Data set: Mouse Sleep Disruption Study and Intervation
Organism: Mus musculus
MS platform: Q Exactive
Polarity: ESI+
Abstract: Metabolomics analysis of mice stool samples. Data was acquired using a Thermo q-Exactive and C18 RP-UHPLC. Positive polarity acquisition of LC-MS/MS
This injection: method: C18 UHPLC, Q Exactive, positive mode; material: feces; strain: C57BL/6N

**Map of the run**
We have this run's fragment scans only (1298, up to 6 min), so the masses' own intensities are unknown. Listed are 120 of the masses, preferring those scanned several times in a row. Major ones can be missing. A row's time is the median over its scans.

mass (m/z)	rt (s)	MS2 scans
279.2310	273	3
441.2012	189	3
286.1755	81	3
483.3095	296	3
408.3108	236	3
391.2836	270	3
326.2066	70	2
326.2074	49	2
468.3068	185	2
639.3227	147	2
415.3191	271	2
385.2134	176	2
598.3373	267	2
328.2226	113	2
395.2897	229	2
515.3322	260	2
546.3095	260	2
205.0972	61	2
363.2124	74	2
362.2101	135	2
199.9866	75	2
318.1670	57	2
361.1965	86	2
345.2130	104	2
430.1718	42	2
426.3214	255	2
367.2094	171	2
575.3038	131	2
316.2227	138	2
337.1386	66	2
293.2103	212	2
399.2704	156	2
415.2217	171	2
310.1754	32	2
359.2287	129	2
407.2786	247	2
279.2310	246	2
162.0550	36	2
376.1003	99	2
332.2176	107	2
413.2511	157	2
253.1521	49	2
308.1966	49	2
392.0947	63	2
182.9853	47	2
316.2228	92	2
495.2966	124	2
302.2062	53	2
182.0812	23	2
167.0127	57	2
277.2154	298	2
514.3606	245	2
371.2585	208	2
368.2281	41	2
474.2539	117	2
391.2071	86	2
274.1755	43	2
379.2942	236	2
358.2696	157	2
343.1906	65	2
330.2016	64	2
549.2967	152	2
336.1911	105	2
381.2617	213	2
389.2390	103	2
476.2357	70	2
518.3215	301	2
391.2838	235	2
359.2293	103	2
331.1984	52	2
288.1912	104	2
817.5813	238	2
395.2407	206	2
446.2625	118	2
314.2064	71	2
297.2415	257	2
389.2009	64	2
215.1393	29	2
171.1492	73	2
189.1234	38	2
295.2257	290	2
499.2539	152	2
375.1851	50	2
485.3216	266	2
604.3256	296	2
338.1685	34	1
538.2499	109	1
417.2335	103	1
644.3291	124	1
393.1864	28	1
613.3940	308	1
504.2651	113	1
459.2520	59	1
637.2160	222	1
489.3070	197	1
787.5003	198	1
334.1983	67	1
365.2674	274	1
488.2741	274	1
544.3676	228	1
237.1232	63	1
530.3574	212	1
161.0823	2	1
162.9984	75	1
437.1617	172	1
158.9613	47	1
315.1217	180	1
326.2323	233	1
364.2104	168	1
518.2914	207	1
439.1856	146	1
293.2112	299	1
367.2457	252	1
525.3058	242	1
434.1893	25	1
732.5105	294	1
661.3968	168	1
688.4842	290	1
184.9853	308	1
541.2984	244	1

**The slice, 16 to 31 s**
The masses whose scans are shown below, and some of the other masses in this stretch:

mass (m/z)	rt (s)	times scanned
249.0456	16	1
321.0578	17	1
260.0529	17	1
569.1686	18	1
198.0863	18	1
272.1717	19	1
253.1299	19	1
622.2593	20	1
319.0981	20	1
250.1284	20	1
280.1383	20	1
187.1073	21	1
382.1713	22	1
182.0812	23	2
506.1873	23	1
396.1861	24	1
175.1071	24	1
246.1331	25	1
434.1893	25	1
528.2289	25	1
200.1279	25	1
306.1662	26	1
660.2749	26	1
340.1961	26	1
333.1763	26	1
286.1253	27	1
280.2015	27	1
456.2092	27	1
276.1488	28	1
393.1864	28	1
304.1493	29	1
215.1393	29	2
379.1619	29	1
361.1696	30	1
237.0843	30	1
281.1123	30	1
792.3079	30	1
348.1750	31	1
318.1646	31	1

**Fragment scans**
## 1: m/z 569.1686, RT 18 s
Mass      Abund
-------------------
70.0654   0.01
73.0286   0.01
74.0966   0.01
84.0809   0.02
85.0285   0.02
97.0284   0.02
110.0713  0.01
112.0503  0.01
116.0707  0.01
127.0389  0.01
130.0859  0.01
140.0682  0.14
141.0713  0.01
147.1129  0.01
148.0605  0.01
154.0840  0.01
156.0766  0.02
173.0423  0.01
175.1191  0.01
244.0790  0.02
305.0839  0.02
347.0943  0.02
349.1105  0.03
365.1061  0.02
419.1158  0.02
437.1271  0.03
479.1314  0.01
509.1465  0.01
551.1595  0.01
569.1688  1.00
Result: C28H22FN8O5+ fits the precursor's mass; [M+H]+ of C28H21FN8O5. Structure not assigned.
Assigned peaks:
m/z 70.0654 C4H8N+
m/z 73.0286 C3H5O2+
m/z 84.0809 C5H10N+
m/z 85.0285 C4H5O2+
m/z 112.0503 C4H6N3O+
m/z 116.0707 C5H10NO2+
m/z 130.0859 C6H12NO2+
m/z 148.0605 C5H10NO4+
m/z 156.0766 C6H10N3O2+
m/z 437.1271 C23H14FN8O+
m/z 509.1465 C26H18FN8O3+
m/z 551.1595 C28H20FN8O4+
m/z 569.1688 C28H22FN8O5+ (precursor)

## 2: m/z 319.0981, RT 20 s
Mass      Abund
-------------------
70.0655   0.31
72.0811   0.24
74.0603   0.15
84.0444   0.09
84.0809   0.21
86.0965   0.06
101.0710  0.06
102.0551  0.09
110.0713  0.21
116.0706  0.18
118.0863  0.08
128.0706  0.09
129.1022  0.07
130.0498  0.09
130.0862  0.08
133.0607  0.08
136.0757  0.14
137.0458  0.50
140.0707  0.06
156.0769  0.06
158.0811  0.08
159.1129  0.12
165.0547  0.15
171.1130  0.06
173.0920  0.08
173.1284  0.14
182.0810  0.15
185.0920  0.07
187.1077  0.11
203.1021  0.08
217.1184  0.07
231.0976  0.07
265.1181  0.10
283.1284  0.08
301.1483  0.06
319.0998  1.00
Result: Formula candidates: C11H20N4O3PS+ 0.08. Fragments with one fitting formula: 118.0863 C5H12NO2+, 116.0706 C5H10NO2+, 102.0551 C4H8NO2+, 101.0710 C4H9N2O+, 86.0965 C5H12N+, 84.0809 C5H10N+, 84.0444 C4H6NO+, 74.0603 C3H8NO+, 72.0811 C4H10N+, 70.0655 C4H8N+. Often a marker: 84.0809 (lysine or pipecolate immonium), 84.0444 (glutamate or glutamine fragment), 70.0655 (proline immonium); isomers are possible.

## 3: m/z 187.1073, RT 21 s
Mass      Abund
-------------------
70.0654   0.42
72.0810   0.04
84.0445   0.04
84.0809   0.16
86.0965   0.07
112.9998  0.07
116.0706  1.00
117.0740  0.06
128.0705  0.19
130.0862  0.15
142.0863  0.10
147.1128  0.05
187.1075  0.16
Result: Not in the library, but it fragments like H-thr-pro-oh (CC(O)C(N)C(=O)N1CCCC1C(=O)O) offset by -30.0106 = -CH2O. (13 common, 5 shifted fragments) Formula C8H14N2O3, [M+H]+. Treat the relationship as a lead only.
Assigned peaks:
m/z 70.0654 C4H8N+
m/z 72.0810 C4H10N+
m/z 84.0445 C4H6NO+
m/z 84.0809 C5H10N+
m/z 86.0965 C5H12N+
m/z 116.0706 C5H10NO2+
m/z 128.0705 C6H10NO2+
m/z 130.0862 C6H12NO2+
m/z 142.0863 C7H12NO2+
m/z 187.1075 C8H15N2O3+ (precursor)

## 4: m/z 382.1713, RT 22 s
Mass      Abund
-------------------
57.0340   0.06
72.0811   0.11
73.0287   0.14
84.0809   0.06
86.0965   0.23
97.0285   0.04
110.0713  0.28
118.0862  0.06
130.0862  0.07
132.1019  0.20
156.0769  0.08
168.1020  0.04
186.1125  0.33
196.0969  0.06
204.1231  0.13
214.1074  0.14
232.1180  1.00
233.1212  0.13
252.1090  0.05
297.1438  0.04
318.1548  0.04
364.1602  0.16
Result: Ion C15H28NO10+, likely [M+H]+ of C15H27NO10; structure open. Estimated probability 0.98. Class: Carboxylic acids and derivatives.
Assigned peaks:
m/z 57.0340 C3H5O+
m/z 72.0811 C4H10N+
m/z 73.0287 C3H5O2+
m/z 84.0809 C5H10N+
m/z 86.0965 C5H12N+
m/z 97.0285 C5H5O2+
m/z 118.0862 C5H12NO2+
m/z 130.0862 C6H12NO2+
m/z 132.1019 C6H14NO2+
m/z 168.1020 C9H14NO2+
m/z 186.1125 C9H16NO3+
m/z 196.0969 C10H14NO3+
m/z 204.1231 C9H18NO4+
m/z 214.1074 C10H16NO4+
m/z 232.1180 C10H18NO5+
m/z 252.1090 C9H18NO7+
m/z 318.1548 C14H24NO7+
m/z 364.1602 C15H26NO9+

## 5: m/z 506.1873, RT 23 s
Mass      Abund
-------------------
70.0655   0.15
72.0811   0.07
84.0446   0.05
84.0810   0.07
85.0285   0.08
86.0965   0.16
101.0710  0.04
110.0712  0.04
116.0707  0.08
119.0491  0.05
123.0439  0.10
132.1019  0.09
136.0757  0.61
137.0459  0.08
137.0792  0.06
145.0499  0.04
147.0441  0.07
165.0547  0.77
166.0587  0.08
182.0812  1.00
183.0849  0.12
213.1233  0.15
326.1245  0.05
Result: Ion C21H32NO13+, likely [M+H]+ of C21H31NO13; structure open. Estimated probability 0.99. Class: Carboxylic acids and derivatives.
Assigned peaks:
m/z 70.0655 C4H8N+
m/z 72.0811 C4H10N+
m/z 84.0446 C4H6NO+
m/z 84.0810 C5H10N+
m/z 85.0285 C4H5O2+
m/z 86.0965 C5H12N+
m/z 116.0707 C5H10NO2+
m/z 119.0491 C8H7O+
m/z 123.0439 C7H7O2+
m/z 132.1019 C6H14NO2+
m/z 136.0757 C8H10NO+
m/z 145.0499 C6H9O4+
m/z 147.0441 C9H7O2+
m/z 165.0547 C9H9O3+
m/z 182.0812 C9H12NO3+
m/z 326.1245 C15H20NO7+

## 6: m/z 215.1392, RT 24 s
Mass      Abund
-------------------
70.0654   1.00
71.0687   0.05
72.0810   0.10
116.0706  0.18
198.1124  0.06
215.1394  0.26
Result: Level 2: H-Pro-Val-OH | C10H18N2O3 | [M+H]+ | CC(C)C(NC(=O)C1CCCN1)C(=O)O. (Carboxylic acids and derivatives).
Assigned peaks:
m/z 70.0654 C4H8N+ pyrrolinium (proline/pyrrolidine immonium)
m/z 72.0810 C4H10N+ valine immonium
m/z 116.0706 C5H10NO2+
m/z 215.1394 C10H19N2O3+ (precursor)

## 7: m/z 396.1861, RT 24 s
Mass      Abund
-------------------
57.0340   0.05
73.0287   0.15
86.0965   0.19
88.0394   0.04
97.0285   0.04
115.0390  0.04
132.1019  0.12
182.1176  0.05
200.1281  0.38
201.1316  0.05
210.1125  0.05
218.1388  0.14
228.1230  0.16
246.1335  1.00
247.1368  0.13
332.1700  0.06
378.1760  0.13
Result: Ion C16H30NO10+, likely [M+H]+ of C16H29NO10; structure open. Estimated probability 0.80.
Assigned peaks:
m/z 57.0340 C3H5O+
m/z 73.0287 C3H5O2+
m/z 86.0965 C5H12N+
m/z 88.0394 C3H6NO2+
m/z 97.0285 C5H5O2+
m/z 115.0390 C5H7O3+
m/z 132.1019 C6H14NO2+
m/z 182.1176 C10H16NO2+
m/z 200.1281 C10H18NO3+
m/z 210.1125 C11H16NO3+
m/z 218.1388 C10H20NO4+
m/z 228.1230 C11H18NO4+
m/z 246.1335 C11H20NO5+
m/z 332.1700 C15H26NO7+
m/z 378.1760 C16H28NO9+

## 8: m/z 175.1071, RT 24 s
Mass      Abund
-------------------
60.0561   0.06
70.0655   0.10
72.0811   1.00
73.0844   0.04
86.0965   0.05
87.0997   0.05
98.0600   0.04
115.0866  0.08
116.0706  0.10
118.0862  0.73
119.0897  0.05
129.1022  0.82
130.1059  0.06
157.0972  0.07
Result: Neutral formula C7H14N2O3 ([M+H]+); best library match Gly-Val, SMILES CC(C)C(NC(=O)CN)C(=O)O. Compound class: Organic acids and derivatives > Carboxylic acids and derivatives.
Assigned peaks:
m/z 70.0655 C4H8N+
m/z 72.0811 C4H10N+ valine immonium
m/z 86.0965 C5H12N+
m/z 98.0600 C5H8NO+
m/z 115.0866 C5H11N2O+
m/z 116.0706 C5H10NO2+
m/z 118.0862 C5H12NO2+
m/z 129.1022 C6H13N2O+
m/z 157.0972 C7H13N2O2+

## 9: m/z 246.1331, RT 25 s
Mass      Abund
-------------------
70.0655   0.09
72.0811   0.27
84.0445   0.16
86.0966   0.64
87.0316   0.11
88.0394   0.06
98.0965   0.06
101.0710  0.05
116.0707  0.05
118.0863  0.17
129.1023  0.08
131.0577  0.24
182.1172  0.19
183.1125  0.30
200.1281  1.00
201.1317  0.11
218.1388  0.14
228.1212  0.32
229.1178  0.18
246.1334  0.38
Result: Composition C11H20NO5+; not identified further. Estimated probability 0.95. Class: Carboxylic acids and derivatives.
Assigned peaks:
m/z 70.0655 C4H8N+
m/z 72.0811 C4H10N+
m/z 84.0445 C4H6NO+
m/z 86.0966 C5H12N+
m/z 88.0394 C3H6NO2+
m/z 98.0965 C6H12N+
m/z 116.0707 C5H10NO2+
m/z 118.0863 C5H12NO2+
m/z 182.1172 C10H16NO2+
m/z 200.1281 C10H18NO3+
m/z 218.1388 C10H20NO4+
m/z 246.1334 C11H20NO5+ (precursor)

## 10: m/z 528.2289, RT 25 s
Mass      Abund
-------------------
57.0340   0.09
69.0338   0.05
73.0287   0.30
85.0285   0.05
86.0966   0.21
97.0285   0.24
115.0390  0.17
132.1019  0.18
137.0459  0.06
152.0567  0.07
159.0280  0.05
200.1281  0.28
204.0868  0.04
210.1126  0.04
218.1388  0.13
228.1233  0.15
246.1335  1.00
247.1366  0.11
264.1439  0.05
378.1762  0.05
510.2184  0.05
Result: Composition C21H38NO14+; not identified further. Estimated probability 0.90.
Assigned peaks:
m/z 57.0340 C3H5O+
m/z 69.0338 C4H5O+
m/z 73.0287 C3H5O2+
m/z 85.0285 C4H5O2+
m/z 86.0966 C5H12N+
m/z 97.0285 C5H5O2+
m/z 115.0390 C5H7O3+
m/z 132.1019 C6H14NO2+
m/z 159.0280 C6H7O5+
m/z 200.1281 C10H18NO3+
m/z 204.0868 C8H14NO5+
m/z 210.1126 C11H16NO3+
m/z 218.1388 C10H20NO4+
m/z 228.1233 C11H18NO4+
m/z 246.1335 C11H20NO5+
m/z 264.1439 C11H22NO6+
m/z 378.1762 C16H28NO9+
m/z 510.2184 C21H36NO13+

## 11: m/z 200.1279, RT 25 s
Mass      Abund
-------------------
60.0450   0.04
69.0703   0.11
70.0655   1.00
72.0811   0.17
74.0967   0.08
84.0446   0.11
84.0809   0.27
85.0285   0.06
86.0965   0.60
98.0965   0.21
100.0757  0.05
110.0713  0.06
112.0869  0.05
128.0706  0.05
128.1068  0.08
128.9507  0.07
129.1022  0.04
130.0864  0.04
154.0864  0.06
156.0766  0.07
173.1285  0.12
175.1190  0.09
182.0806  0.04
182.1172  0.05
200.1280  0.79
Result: Composition C10H18NO3+; not identified further. Estimated probability 0.98.
Assigned peaks:
m/z 60.0450 C2H6NO+
m/z 69.0703 C5H9+
m/z 70.0655 C4H8N+
m/z 72.0811 C4H10N+
m/z 74.0967 C4H12N+
m/z 84.0446 C4H6NO+
m/z 84.0809 C5H10N+
m/z 85.0285 C4H5O2+
m/z 86.0965 C5H12N+
m/z 98.0965 C6H12N+
m/z 100.0757 C5H10NO+
m/z 128.0706 C6H10NO2+
m/z 128.1068 C7H14NO+
m/z 130.0864 C6H12NO2+
m/z 154.0864 C8H12NO2+
m/z 182.1172 C10H16NO2+
m/z 200.1280 C10H18NO3+ (precursor)

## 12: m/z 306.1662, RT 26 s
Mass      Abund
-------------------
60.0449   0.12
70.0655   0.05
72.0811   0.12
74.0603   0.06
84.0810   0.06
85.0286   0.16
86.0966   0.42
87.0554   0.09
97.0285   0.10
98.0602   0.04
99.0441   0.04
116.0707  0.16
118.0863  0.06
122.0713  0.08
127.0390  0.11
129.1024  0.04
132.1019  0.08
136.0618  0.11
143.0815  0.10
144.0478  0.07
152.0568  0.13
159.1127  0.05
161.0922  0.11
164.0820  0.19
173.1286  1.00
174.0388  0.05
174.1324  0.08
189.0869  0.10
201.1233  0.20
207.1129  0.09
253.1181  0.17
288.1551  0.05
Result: Ion C12H24N3O6+, likely [M+H]+ of C12H23N3O6; structure open. Estimated probability 0.96.
Assigned peaks:
m/z 60.0449 C2H6NO+
m/z 70.0655 C4H8N+
m/z 72.0811 C4H10N+
m/z 74.0603 C3H8NO+
m/z 84.0810 C5H10N+
m/z 85.0286 C4H5O2+
m/z 86.0966 C5H12N+
m/z 87.0554 C3H7N2O+
m/z 97.0285 C5H5O2+
m/z 98.0602 C5H8NO+
m/z 99.0441 C5H7O2+
m/z 116.0707 C5H10NO2+
m/z 118.0863 C5H12NO2+
m/z 122.0713 C6H8N3+
m/z 127.0390 C6H7O3+
m/z 129.1024 C6H13N2O+
m/z 132.1019 C6H14NO2+
m/z 143.0815 C6H11N2O2+
m/z 152.0568 C7H8N2O2+•
m/z 159.1127 C7H15N2O2+
m/z 161.0922 C6H13N2O3+
m/z 164.0820 C8H10N3O+
m/z 173.1286 C8H17N2O2+
m/z 174.0388 C6H8NO5+
m/z 189.0869 C7H13N2O4+
m/z 201.1233 C9H17N2O3+
m/z 207.1129 C11H15N2O2+
m/z 253.1181 C12H17N2O4+
m/z 288.1551 C12H22N3O5+

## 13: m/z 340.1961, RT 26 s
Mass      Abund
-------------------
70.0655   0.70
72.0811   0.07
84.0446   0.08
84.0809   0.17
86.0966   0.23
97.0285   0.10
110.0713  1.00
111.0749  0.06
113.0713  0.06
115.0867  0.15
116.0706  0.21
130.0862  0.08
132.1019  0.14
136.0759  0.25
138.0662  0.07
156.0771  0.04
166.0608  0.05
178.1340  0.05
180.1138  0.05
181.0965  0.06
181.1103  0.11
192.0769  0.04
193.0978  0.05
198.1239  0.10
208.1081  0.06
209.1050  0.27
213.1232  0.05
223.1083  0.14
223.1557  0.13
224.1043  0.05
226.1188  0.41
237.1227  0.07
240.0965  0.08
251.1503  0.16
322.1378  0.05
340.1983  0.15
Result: Ion C15H26N5O4+, likely [M+H]+ of C15H25N5O4; structure open. Estimated probability 0.91. Class: Polypeptides.
Assigned peaks:
m/z 70.0655 C4H8N+
m/z 72.0811 C4H10N+
m/z 84.0446 C4H6NO+
m/z 84.0809 C5H10N+
m/z 86.0966 C5H12N+
m/z 97.0285 C5H5O2+
m/z 110.0713 C5H8N3+
m/z 113.0713 C5H9N2O+
m/z 115.0867 C5H11N2O+
m/z 116.0706 C5H10NO2+
m/z 130.0862 C6H12NO2+
m/z 132.1019 C6H14NO2+
m/z 136.0759 C8H10NO+
m/z 138.0662 C6H8N3O+
m/z 156.0771 C6H10N3O2+
m/z 166.0608 C7H8N3O2+
m/z 178.1340 C10H16N3+
m/z 180.1138 C9H14N3O+
m/z 181.0965 C9H13N2O2+
m/z 181.1103 C10H15NO2+•
m/z 192.0769 C9H10N3O2+
m/z 193.0978 C10H13N2O2+
m/z 198.1239 C9H16N3O2+
m/z 208.1081 C10H14N3O2+
m/z 209.1050 C11H15NO3+•
m/z 213.1232 C10H17N2O3+
m/z 223.1083 C11H15N2O3+
m/z 223.1557 C11H19N4O+
m/z 226.1188 C10H16N3O3+
m/z 237.1227 C12H17N2O3+
m/z 240.0965 C10H14N3O4+
m/z 251.1503 C12H19N4O2+
m/z 340.1983 C15H26N5O4+ (precursor)

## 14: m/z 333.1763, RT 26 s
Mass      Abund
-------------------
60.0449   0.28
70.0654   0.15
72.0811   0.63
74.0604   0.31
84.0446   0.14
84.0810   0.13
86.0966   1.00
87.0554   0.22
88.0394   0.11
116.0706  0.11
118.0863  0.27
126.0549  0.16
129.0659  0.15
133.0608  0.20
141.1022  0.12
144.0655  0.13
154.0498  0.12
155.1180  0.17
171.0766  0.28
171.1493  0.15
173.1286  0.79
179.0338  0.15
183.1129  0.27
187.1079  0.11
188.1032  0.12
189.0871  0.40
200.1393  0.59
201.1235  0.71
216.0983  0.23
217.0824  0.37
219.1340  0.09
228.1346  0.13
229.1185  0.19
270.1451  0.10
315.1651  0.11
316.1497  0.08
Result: Ion C13H25N4O6+, likely [M+H]+ of C13H24N4O6; structure open. Estimated probability 0.99.
Assigned peaks:
m/z 60.0449 C2H6NO+
m/z 70.0654 C4H8N+
m/z 72.0811 C4H10N+
m/z 74.0604 C3H8NO+
m/z 84.0446 C4H6NO+
m/z 84.0810 C5H10N+
m/z 86.0966 C5H12N+
m/z 87.0554 C3H7N2O+
m/z 88.0394 C3H6NO2+
m/z 116.0706 C5H10NO2+
m/z 118.0863 C5H12NO2+
m/z 126.0549 C6H8NO2+
m/z 129.0659 C5H9N2O2+
m/z 133.0608 C4H9N2O3+
m/z 141.1022 C7H13N2O+
m/z 144.0655 C6H10NO3+
m/z 154.0498 C7H8NO3+
m/z 155.1180 C8H15N2O+
m/z 171.0766 C7H11N2O3+
m/z 171.1493 C9H19N2O+
m/z 173.1286 C8H17N2O2+
m/z 179.0338 C9H7O4+
m/z 183.1129 C9H15N2O2+
m/z 187.1079 C8H15N2O3+
m/z 188.1032 C7H14N3O3+
m/z 189.0871 C7H13N2O4+
m/z 200.1393 C9H18N3O2+
m/z 201.1235 C9H17N2O3+
m/z 216.0983 C8H14N3O4+
m/z 217.0824 C8H13N2O5+
m/z 219.1340 C9H19N2O4+
m/z 228.1346 C10H18N3O3+
m/z 229.1185 C10H17N2O4+
m/z 270.1451 C12H20N3O4+
m/z 315.1651 C13H23N4O5+
m/z 316.1497 C13H22N3O6+

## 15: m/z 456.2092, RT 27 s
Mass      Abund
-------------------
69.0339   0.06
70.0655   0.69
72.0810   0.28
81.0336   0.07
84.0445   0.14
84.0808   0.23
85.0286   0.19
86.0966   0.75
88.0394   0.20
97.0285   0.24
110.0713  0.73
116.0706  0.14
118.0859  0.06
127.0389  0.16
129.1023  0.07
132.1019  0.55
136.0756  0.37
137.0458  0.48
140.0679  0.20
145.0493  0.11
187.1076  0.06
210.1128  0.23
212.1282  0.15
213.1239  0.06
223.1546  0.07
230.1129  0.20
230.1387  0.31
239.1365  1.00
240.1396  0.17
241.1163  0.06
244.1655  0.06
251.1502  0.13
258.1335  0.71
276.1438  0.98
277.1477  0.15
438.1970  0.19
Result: Ion C18H34NO12+, likely [M+H]+ of C18H33NO12; structure open. Estimated probability 0.96.
Assigned peaks:
m/z 69.0339 C4H5O+
m/z 70.0655 C4H8N+
m/z 72.0810 C4H10N+
m/z 81.0336 C5H5O+
m/z 84.0445 C4H6NO+
m/z 84.0808 C5H10N+
m/z 85.0286 C4H5O2+
m/z 86.0966 C5H12N+
m/z 88.0394 C3H6NO2+
m/z 97.0285 C5H5O2+
m/z 116.0706 C5H10NO2+
m/z 118.0859 C5H12NO2+
m/z 127.0389 C6H7O3+
m/z 132.1019 C6H14NO2+
m/z 136.0756 C8H10NO+
m/z 145.0493 C6H9O4+
m/z 210.1128 C11H16NO3+
m/z 212.1282 C11H18NO3+
m/z 223.1546 C10H23O5+
m/z 230.1387 C11H20NO4+
m/z 251.1502 C11H23O6+
m/z 258.1335 C12H20NO5+
m/z 276.1438 C12H22NO6+
m/z 438.1970 C18H32NO11+

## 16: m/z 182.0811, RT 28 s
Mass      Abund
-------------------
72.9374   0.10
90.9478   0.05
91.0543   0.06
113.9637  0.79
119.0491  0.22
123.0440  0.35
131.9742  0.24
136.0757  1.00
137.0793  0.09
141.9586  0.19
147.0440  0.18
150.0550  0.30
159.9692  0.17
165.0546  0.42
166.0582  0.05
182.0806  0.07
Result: Composition C9H12NO3+; not identified further. Estimated probability 1.00. Class: Carboxylic acids and derivatives. May be an in-source fragment.
Assigned peaks:
m/z 91.0543 C7H7+
m/z 119.0491 C8H7O+
m/z 123.0440 C7H7O2+
m/z 136.0757 C8H10NO+
m/z 147.0440 C9H7O2+
m/z 150.0550 C8H8NO2+
m/z 165.0546 C9H9O3+
m/z 182.0806 C9H12NO3+ (precursor)

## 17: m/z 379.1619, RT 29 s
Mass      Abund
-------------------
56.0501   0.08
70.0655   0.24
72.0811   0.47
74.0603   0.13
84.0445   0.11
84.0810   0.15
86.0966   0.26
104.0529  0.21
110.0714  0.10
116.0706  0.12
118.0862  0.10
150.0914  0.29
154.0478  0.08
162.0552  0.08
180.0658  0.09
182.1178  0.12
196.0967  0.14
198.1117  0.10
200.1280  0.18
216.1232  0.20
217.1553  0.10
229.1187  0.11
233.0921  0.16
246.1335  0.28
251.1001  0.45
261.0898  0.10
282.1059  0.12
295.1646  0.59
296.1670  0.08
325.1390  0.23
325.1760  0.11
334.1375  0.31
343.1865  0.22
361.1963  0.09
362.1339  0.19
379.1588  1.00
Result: Formula candidates: C17H23N4O6+ 0.28. Neutral losses: NH3 to 362.1339, HCl to 343.1865. Fragments with one fitting formula: 118.0862 C5H12NO2+, 116.0706 C5H10NO2+, 86.0966 C5H12N+, 84.0810 C5H10N+, 84.0445 C4H6NO+, 74.0603 C3H8NO+, 72.0811 C4H10N+, 70.0655 C4H8N+, 56.0501 C3H6N+. Often a marker: 86.0966 (leucine or isoleucine immonium), 84.0810 (lysine or pipecolate immonium), 84.0445 (glutamate or glutamine fragment); isomers are possible.

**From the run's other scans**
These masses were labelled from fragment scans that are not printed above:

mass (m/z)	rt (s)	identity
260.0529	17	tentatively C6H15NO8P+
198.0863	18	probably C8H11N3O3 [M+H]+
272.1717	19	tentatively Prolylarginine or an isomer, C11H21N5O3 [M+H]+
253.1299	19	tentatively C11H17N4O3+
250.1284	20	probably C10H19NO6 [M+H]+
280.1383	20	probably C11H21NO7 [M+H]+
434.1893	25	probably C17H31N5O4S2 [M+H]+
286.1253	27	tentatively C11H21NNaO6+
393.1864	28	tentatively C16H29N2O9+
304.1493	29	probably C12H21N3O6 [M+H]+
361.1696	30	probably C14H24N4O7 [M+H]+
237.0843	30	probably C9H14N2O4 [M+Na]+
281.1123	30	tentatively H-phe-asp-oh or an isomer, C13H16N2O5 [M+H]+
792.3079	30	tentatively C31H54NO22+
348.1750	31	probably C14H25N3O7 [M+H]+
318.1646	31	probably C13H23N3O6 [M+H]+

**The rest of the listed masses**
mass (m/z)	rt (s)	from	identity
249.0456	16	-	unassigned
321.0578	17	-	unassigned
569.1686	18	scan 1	probably C28H21FN8O5 [M+H]+
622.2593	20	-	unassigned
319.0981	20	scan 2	unassigned
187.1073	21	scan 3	probably C8H14N2O3 [M+H]+
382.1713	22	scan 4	probably C15H27NO10 [M+H]+
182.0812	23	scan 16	C9H12NO3+
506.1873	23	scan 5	probably C21H31NO13 [M+H]+
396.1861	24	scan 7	probably C16H29NO10 [M+H]+
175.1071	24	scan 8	putatively Gly-Val, C7H14N2O3 [M+H]+
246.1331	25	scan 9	C11H20NO5+
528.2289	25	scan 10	C21H38NO14+
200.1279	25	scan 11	C10H18NO3+
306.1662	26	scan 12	probably C12H23N3O6 [M+H]+
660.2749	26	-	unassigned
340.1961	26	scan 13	probably C15H25N5O4 [M+H]+
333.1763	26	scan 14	probably C13H24N4O6 [M+H]+
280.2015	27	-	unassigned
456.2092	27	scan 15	probably C18H33NO12 [M+H]+
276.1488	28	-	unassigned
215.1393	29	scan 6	putatively H-Pro-Val-OH, C10H18N2O3 [M+H]+
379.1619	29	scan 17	unassigned